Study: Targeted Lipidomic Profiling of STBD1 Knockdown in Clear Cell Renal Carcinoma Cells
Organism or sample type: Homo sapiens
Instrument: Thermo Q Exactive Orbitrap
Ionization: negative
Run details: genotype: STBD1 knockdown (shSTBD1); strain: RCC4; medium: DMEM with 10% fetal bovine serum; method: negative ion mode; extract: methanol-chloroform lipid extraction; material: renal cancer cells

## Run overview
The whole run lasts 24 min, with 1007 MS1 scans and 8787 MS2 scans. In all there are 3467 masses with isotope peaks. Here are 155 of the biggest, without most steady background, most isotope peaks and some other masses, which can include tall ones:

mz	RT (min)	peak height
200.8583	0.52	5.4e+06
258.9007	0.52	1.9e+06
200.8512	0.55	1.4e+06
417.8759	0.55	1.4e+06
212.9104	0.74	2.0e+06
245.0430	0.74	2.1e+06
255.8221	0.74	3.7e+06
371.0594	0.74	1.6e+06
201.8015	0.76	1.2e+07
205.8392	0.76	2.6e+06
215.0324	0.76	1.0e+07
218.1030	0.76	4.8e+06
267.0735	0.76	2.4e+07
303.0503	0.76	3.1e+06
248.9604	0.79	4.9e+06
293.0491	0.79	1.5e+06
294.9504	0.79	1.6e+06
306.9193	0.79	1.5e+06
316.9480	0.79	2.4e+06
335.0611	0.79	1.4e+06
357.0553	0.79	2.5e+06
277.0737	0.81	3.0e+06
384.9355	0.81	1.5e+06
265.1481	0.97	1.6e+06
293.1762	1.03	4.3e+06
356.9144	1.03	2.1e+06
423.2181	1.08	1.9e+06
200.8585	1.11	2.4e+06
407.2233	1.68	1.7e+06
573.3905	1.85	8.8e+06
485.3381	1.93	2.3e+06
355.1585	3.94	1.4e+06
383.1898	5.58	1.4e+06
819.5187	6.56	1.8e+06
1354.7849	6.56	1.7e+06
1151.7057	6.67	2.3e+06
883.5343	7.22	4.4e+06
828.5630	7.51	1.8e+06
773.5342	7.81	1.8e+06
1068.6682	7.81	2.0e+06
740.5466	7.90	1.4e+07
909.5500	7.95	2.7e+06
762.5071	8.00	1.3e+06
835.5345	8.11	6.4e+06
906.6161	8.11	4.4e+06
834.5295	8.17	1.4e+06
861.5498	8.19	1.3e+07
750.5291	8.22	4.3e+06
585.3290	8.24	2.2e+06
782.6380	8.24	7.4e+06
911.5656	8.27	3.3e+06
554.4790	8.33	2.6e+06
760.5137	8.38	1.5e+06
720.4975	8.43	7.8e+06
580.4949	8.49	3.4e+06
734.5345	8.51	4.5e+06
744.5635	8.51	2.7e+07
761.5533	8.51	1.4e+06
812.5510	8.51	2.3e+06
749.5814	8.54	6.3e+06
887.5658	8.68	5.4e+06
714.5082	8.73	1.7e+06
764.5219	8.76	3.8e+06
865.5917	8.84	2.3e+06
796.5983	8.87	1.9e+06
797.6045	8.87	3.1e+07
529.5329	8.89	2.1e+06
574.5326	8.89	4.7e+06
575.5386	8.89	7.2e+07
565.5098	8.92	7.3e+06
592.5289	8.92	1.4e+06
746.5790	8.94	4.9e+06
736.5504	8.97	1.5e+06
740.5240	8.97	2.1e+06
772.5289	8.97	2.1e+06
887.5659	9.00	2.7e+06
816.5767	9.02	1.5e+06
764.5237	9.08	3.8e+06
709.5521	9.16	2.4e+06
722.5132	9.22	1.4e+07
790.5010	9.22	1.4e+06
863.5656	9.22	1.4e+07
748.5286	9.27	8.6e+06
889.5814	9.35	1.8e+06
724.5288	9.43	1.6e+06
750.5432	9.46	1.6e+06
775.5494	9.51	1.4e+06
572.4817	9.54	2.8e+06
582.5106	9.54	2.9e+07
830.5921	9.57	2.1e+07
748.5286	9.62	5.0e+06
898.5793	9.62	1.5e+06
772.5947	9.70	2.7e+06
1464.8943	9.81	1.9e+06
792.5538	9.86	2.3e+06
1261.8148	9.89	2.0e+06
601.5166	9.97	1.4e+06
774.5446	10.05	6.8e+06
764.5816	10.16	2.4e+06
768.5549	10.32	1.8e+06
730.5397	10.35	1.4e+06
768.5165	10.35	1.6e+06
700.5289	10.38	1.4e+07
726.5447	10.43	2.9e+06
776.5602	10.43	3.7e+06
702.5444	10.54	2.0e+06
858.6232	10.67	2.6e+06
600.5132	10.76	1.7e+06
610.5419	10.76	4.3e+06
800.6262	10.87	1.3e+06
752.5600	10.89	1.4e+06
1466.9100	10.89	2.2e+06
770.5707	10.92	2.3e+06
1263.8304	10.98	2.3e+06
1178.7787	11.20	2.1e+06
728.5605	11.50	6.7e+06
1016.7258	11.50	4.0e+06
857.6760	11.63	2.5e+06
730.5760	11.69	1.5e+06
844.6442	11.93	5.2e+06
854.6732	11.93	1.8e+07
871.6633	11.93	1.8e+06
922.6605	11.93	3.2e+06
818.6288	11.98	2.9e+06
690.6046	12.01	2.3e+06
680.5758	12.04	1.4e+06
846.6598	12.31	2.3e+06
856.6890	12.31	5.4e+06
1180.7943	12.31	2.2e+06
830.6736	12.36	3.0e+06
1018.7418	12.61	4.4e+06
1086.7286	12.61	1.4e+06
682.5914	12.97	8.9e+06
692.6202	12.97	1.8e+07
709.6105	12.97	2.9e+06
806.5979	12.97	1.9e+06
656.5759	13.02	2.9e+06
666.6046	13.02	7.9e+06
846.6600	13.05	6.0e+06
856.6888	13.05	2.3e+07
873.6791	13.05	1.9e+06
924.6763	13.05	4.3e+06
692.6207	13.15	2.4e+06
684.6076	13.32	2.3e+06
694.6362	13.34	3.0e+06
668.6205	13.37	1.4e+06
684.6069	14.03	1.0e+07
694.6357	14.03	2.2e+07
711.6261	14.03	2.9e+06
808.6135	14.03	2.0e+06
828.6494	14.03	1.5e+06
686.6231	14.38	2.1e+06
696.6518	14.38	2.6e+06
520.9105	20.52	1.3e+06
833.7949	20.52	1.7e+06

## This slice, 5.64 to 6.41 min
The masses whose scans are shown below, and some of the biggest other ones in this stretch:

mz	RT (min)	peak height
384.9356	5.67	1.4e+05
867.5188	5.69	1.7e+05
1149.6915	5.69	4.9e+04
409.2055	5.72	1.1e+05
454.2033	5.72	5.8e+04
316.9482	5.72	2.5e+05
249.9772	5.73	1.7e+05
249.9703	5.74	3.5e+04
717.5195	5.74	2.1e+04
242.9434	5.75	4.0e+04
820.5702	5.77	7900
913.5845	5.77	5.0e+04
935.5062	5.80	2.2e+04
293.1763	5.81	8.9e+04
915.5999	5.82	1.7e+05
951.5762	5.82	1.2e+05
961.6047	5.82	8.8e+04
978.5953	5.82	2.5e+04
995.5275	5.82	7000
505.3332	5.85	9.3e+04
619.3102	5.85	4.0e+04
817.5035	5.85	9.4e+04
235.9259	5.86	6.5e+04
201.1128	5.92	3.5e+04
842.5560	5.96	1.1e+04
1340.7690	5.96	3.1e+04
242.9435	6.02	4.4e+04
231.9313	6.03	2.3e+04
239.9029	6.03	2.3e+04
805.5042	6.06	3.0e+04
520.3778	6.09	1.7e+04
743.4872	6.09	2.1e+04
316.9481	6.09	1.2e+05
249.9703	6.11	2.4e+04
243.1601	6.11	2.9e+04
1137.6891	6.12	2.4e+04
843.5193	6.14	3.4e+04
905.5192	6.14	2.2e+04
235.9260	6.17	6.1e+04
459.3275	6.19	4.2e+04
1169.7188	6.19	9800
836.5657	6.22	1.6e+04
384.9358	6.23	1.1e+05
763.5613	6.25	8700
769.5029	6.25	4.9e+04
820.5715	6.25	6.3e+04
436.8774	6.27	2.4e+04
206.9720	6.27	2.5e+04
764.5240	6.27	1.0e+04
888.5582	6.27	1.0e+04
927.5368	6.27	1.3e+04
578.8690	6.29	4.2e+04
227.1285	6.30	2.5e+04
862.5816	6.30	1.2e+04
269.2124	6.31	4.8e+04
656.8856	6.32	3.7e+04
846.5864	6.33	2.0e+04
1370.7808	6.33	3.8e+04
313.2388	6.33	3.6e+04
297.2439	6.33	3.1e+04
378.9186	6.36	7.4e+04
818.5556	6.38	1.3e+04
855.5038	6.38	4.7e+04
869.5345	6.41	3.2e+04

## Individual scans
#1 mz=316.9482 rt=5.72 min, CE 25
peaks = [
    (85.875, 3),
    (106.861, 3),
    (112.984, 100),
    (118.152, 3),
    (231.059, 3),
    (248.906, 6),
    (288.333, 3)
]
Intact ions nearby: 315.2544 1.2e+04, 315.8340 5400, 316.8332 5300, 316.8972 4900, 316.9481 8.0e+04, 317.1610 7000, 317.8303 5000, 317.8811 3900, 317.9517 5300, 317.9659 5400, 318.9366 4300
Likely inorganic or metal-containing ion.

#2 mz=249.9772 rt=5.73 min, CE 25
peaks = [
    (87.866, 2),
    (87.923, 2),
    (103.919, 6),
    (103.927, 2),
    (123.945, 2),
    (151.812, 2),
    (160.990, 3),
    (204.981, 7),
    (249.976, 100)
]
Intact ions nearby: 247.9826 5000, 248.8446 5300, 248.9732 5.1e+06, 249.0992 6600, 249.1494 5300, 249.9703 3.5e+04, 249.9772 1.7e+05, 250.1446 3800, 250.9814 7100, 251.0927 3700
Likely inorganic or metal-containing ion.

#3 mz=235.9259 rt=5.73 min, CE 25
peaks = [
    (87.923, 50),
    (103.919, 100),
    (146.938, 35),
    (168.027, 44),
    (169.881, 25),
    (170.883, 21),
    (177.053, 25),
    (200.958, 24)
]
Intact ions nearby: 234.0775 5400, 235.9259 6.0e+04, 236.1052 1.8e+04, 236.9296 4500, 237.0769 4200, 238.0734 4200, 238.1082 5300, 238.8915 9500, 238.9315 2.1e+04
Likely inorganic or metal-containing ion.

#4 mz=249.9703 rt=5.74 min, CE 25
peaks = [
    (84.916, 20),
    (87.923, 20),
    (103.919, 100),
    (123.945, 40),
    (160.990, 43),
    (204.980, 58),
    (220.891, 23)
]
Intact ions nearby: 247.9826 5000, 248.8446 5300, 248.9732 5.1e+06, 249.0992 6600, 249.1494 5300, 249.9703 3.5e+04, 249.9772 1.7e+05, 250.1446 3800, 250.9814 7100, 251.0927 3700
Likely inorganic or metal-containing ion. The spectrum may be mixed.

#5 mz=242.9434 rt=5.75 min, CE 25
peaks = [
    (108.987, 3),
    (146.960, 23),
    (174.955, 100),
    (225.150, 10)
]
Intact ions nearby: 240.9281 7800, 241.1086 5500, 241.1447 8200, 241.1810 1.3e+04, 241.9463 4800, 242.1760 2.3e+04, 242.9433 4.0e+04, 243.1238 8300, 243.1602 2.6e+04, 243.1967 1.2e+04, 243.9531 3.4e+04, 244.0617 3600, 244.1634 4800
Likely inorganic or metal-containing ion. A better scan would help confirm this. The spectrum may be mixed.

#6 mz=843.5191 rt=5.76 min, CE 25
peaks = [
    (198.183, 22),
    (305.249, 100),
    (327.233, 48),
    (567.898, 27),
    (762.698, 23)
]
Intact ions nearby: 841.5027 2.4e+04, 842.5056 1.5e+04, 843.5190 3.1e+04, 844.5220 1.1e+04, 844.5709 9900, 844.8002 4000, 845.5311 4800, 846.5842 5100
C48H76O10P-; most likely C48H77O10P as [M-H]-. No structure assigned.
Annotated peaks:
  305.249 = C20H33O2-
  327.233 = C22H31O2-

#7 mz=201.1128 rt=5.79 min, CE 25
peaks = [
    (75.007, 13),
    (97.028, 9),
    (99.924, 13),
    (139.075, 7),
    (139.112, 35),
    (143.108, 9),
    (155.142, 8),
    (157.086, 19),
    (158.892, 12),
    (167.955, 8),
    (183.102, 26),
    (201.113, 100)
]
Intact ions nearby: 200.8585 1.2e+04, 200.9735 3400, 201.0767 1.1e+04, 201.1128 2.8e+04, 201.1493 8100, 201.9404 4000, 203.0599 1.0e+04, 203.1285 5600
Tentative composition C10H17O4-. The spectrum may be mixed.

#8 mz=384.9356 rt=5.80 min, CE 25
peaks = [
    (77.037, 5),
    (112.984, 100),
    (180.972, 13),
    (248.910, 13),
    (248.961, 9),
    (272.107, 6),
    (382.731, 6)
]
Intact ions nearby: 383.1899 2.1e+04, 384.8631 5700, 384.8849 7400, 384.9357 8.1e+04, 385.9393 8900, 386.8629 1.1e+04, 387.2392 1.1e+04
Reads as salt cluster ion (C6O6F9Na2-).

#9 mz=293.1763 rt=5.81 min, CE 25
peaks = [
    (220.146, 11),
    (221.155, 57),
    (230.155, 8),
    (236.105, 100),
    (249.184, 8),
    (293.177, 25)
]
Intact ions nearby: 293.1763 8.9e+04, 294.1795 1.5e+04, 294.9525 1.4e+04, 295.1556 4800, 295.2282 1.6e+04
C17H25O4-; most likely C17H26O4 as [M-H]-. No structure assigned. A better scan would help confirm this.
Annotated peaks:
  220.146 = C14H20O2-•
  221.155 = C14H21O2- loss of C3H4O2
  236.105 = C13H16O4-•
  293.177 = precursor
Possible structures for C17H26O4 [M-H]- (probability):
  CC(C)(C)C1=CC(O)(CCC(=O)O)C=C(C(C)(C)C)C1=O (0.33)
  CCOC(=O)C1=CC(O)(C(C)(C)C)C(=O)C(C(C)(C)C)=C1 (0.04)
  (3,5-ditert-butyl-4-hydroxyphenyl) 3-hydroxypropanoate, CC(C)(C)c1cc(OC(=O)CCO)cc(C(C)(C)C)c1O (0.04)
  none of these (0.59)

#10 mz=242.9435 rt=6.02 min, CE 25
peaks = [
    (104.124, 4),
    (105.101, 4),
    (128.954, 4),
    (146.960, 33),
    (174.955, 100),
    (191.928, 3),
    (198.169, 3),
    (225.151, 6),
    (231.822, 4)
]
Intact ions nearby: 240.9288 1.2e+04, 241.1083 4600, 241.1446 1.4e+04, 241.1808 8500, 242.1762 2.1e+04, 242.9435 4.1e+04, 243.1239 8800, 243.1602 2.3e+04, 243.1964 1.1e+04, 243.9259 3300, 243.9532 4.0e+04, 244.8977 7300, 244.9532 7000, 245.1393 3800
Likely inorganic or metal-containing ion. A better scan would help confirm this. The spectrum may be mixed.

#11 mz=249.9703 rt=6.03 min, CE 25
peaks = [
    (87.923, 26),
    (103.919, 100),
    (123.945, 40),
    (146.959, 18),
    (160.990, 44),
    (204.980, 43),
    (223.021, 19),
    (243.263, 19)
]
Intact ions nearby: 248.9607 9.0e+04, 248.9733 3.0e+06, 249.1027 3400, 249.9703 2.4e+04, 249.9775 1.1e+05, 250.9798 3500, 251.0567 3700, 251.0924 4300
Likely inorganic or metal-containing ion. The spectrum may be mixed.

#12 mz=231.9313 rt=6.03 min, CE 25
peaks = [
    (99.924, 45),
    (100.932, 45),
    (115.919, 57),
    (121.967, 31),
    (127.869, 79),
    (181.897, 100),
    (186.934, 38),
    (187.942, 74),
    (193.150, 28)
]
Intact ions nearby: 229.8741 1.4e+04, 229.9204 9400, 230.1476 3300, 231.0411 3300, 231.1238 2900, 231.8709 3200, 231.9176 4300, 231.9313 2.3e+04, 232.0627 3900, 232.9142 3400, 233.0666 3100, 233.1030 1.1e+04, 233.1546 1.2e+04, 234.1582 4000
Likely inorganic or metal-containing ion.

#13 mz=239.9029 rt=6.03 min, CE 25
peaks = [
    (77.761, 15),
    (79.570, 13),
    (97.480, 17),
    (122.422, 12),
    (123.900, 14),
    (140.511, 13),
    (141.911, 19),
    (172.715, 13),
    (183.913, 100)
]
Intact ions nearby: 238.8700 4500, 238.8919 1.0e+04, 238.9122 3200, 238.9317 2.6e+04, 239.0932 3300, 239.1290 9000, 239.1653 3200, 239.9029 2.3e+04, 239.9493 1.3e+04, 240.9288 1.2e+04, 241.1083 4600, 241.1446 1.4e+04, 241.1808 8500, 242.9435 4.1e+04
Likely inorganic or metal-containing ion. A better scan would help confirm this.

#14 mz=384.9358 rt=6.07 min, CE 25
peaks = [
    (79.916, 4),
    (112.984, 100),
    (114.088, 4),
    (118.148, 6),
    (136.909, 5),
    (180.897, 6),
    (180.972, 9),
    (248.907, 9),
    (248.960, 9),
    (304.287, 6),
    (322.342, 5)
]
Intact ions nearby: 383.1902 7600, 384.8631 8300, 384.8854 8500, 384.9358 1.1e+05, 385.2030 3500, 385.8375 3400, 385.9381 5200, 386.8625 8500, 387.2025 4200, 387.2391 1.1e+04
Reads as salt cluster ion (C6O6F9Na2-).

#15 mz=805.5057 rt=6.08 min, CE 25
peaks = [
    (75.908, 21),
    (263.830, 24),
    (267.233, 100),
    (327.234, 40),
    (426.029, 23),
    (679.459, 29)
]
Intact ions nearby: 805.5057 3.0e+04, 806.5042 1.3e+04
Tentative composition C45H74O10P-.
Annotated peaks:
  267.233 = C17H31O2-
  679.459 = C42H63O7-

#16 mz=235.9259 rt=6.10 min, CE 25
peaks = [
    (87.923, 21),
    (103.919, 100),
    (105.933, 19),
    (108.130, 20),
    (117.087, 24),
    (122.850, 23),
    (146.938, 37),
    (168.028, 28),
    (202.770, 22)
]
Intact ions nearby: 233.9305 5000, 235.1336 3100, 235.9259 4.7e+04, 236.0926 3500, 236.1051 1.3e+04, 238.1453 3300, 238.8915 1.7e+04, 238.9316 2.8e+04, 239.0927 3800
Likely inorganic or metal-containing ion.

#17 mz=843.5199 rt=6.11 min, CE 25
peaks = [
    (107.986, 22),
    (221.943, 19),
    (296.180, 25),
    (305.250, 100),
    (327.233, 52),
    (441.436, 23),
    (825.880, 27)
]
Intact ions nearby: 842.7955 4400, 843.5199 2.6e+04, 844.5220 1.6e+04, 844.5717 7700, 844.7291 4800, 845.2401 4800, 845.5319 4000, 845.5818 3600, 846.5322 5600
Tentative composition C48H76O10P-. A better scan would help confirm this.

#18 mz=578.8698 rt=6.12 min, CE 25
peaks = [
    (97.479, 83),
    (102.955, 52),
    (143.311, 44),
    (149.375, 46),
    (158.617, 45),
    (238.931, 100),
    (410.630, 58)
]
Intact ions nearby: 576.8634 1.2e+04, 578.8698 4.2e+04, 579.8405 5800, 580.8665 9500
Reads as salt cluster ion (C8H8O16ClNa8-). A better scan would help confirm this.

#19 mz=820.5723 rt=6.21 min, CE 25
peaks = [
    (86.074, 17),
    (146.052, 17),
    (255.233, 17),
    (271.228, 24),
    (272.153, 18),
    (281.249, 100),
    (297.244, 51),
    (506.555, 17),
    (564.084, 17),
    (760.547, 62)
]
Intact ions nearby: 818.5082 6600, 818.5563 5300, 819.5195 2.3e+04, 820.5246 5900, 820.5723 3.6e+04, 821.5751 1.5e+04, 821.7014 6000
Tentatively the lipid PC 34:1;O (C42H82NO9P, [M+HCOO]-).
Annotated peaks:
  255.233 = C16H31O2-
  271.228 = C16H31O3-
  281.249 = C18H33O2-
  297.244 = C18H33O3-
  760.547 = C41H79NO9P- loss of C2H4O2

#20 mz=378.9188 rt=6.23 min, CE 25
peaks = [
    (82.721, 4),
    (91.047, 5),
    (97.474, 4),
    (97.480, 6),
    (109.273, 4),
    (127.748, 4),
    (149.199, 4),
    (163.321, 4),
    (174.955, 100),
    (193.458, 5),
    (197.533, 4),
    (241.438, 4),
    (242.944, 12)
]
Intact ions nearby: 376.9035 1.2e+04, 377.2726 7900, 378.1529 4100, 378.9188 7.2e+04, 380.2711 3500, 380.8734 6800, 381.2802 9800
Likely inorganic or metal-containing ion. A better scan would help confirm this.

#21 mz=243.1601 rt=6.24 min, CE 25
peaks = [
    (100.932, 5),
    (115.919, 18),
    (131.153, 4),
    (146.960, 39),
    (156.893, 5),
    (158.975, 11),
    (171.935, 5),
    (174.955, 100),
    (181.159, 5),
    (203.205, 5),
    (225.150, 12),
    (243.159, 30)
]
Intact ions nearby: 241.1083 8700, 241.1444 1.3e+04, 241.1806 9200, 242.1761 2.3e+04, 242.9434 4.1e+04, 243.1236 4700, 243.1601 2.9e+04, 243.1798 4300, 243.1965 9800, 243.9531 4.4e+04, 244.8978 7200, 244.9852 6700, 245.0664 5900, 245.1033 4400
Tentative composition C13H23O4-. Much of the strong signal is not assigned to this ion. The spectrum may be mixed.

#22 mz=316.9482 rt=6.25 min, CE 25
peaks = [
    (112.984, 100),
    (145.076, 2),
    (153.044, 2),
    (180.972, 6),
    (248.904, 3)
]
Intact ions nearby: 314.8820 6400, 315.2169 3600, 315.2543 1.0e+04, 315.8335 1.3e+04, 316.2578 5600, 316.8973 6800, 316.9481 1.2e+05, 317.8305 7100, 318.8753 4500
Likely inorganic or metal-containing ion.

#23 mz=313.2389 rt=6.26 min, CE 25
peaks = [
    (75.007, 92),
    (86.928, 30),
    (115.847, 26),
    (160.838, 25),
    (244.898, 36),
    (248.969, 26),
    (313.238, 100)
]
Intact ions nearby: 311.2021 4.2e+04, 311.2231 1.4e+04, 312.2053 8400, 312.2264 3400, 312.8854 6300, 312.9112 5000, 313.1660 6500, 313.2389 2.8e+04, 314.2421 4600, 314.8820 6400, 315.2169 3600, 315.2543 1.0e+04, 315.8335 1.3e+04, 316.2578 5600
Tentative composition C18H33O4-. A better scan would help confirm this. Much of the strong signal is not assigned to this ion.

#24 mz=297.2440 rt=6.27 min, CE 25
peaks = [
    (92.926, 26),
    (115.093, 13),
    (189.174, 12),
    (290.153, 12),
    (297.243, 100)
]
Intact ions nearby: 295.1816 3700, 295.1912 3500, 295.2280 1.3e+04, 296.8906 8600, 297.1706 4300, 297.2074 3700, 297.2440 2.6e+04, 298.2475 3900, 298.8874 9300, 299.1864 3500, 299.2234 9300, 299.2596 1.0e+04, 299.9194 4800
Tentative composition C18H33O3-.

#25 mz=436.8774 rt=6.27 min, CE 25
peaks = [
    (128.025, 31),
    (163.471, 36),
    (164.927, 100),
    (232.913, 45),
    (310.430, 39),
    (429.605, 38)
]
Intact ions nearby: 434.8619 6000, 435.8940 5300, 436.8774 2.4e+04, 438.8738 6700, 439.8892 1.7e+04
Likely inorganic or metal-containing ion. A better scan would help confirm this.

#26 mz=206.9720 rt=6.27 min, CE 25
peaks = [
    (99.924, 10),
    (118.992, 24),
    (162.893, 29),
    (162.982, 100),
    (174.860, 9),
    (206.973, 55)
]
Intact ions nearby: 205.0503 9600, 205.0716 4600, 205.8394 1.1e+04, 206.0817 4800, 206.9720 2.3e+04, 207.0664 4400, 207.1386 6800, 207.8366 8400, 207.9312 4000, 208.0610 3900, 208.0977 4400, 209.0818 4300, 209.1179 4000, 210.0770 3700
Likely inorganic or metal-containing ion. A better scan would help confirm this.

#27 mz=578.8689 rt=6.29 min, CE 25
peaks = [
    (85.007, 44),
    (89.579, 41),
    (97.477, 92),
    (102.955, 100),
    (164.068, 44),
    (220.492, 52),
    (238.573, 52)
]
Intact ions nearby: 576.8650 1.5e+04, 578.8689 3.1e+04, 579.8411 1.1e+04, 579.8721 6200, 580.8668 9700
Reads as salt cluster ion (C8H8O16ClNa8-). A better scan would help confirm this.

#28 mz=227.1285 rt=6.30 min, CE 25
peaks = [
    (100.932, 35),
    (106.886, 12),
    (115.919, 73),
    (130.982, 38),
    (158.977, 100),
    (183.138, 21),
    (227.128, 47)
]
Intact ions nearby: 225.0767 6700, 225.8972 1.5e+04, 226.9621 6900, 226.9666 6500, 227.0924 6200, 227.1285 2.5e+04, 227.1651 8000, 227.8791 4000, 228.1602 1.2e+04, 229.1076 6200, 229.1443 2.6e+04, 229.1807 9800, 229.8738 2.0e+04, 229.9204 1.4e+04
Likely inorganic or metal-containing ion. The spectrum may be mixed.

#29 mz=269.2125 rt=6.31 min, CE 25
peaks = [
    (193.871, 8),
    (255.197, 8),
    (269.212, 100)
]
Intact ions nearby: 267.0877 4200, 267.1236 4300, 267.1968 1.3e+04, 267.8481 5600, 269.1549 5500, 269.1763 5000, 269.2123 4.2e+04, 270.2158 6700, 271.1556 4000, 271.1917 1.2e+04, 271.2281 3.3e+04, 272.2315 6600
The ion is C16H29O3-. A better scan would help confirm this.

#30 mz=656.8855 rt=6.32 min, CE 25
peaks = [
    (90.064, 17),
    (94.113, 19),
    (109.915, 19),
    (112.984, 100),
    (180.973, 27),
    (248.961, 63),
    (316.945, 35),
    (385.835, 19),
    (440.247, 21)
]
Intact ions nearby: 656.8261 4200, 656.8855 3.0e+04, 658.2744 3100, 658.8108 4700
Likely inorganic or metal-containing ion.

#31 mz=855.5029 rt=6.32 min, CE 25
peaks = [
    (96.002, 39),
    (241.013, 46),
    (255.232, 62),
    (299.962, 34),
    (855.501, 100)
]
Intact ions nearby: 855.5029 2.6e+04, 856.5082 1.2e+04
Probably PI 36:5, C45H77O13P, as [M-H]-. A better scan would help confirm this.
Annotated peaks:
  241.013 = C6H10O8P-
  255.232 = C16H31O2-
  855.501 = precursor

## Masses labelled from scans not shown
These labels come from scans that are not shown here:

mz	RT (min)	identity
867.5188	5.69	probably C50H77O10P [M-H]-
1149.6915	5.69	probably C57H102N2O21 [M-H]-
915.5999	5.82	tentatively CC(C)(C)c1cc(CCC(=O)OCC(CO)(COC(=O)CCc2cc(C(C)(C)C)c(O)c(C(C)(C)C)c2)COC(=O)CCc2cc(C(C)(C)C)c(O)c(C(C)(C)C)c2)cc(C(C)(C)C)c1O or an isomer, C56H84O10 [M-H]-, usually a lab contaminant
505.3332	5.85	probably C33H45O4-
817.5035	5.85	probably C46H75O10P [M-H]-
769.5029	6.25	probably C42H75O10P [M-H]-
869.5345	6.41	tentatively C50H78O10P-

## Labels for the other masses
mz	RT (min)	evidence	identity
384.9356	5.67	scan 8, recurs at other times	probably a salt cluster ion (perhaps background, or a peak's tail)
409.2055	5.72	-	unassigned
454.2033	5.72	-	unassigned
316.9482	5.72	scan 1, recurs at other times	probably an inorganic or metal-containing ion (perhaps background, or a peak's tail)
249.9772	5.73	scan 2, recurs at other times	probably an inorganic or metal-containing ion (perhaps background, or a peak's tail)
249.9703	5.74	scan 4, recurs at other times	probably an inorganic or metal-containing ion (perhaps background, or a peak's tail)
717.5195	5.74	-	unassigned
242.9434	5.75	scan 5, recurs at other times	probably an inorganic or metal-containing ion (perhaps background, or a peak's tail)
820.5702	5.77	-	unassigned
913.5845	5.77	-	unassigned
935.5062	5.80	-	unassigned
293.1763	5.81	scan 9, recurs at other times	probably C17H26O4 [M-H]- (perhaps background, or a peak's tail)
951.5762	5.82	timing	probably [M+Cl]- of the molecule that gives 915.5999 (C56H84O10), usually a lab contaminant
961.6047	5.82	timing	probably [M+HCOO]- of the molecule that gives 915.5999 (C56H84O10), usually a lab contaminant
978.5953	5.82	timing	probably [M+NO3]- of the molecule that gives 915.5999 (C56H84O10), usually a lab contaminant
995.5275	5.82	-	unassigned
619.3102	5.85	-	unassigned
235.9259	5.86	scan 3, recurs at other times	probably an inorganic or metal-containing ion (perhaps background, or a peak's tail)
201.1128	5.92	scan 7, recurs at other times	tentatively C10H17O4- (the spectrum may be mixed) (perhaps background, or a peak's tail)
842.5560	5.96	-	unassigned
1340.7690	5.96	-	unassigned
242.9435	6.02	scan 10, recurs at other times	probably an inorganic or metal-containing ion (perhaps background, or a peak's tail)
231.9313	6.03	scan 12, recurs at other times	probably an inorganic or metal-containing ion (perhaps background, or a peak's tail)
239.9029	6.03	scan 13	probably an inorganic or metal-containing ion
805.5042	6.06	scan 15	tentatively C45H74O10P-
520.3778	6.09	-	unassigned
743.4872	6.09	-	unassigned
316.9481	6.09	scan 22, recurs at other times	probably an inorganic or metal-containing ion (perhaps background, or a peak's tail)
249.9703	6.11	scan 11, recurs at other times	probably an inorganic or metal-containing ion (perhaps background, or a peak's tail)
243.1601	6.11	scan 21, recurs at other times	tentatively C13H23O4- (the spectrum may be mixed) (perhaps background, or a peak's tail)
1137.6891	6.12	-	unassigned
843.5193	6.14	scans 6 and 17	probably C48H77O10P [M-H]-
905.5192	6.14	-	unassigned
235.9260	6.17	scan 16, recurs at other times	probably an inorganic or metal-containing ion (perhaps background, or a peak's tail)
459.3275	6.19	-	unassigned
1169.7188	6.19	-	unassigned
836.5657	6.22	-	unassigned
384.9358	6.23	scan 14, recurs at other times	probably a salt cluster ion (perhaps background, or a peak's tail)
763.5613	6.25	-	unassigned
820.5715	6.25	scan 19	tentatively PC 34:1;O, C42H82NO9P [M+HCOO]-
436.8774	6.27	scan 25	probably an inorganic or metal-containing ion
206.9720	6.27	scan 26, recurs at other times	probably an inorganic or metal-containing ion (perhaps background, or a peak's tail)
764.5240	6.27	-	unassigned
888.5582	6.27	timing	probably [M+HCOO+HCOONa]- of the molecule that gives 820.5715 (tentatively PC 34:1;O)
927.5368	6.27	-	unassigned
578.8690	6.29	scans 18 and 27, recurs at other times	probably a salt cluster ion (perhaps background, or a peak's tail)
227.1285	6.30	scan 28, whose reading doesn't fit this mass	unassigned
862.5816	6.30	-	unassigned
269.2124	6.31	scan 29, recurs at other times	probably C16H29O3- (perhaps background, or a peak's tail)
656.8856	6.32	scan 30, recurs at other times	probably an inorganic or metal-containing ion (perhaps background, or a peak's tail)
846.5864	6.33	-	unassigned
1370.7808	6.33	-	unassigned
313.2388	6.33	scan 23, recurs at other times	tentatively C18H33O4- (the spectrum may be mixed) (perhaps background, or a peak's tail)
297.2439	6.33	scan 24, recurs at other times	tentatively C18H33O3- (perhaps background, or a peak's tail)
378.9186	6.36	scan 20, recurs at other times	probably an inorganic or metal-containing ion (perhaps background, or a peak's tail)
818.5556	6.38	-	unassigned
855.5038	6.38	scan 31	likely PI 36:5, C45H77O13P [M-H]-

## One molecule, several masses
- At 5.82 min, 4 masses probably come from one molecule, tentatively CC(C)(C)c1cc(CCC(=O)OCC(CO)(COC(=O)CCc2cc(C(C)(C)C)c(O)c(C(C)(C)C)c2)COC(=O)CCc2cc(C(C)(C)C)c(O)c(C(C)(C)C)c2)cc(C(C)(C)C)c1O or an isomer (C56H84O10), usually a lab contaminant: 915.5999 [M-H]-, 961.6047 [M+HCOO]-, 951.5762 [M+Cl]- and 978.5953 [M+NO3]-.
- At 6.25 min, 2 masses probably come from one molecule, tentatively PC 34:1;O (C42H82NO9P): 820.5715 [M+HCOO]- and 888.5582 [M+HCOO+HCOONa]-.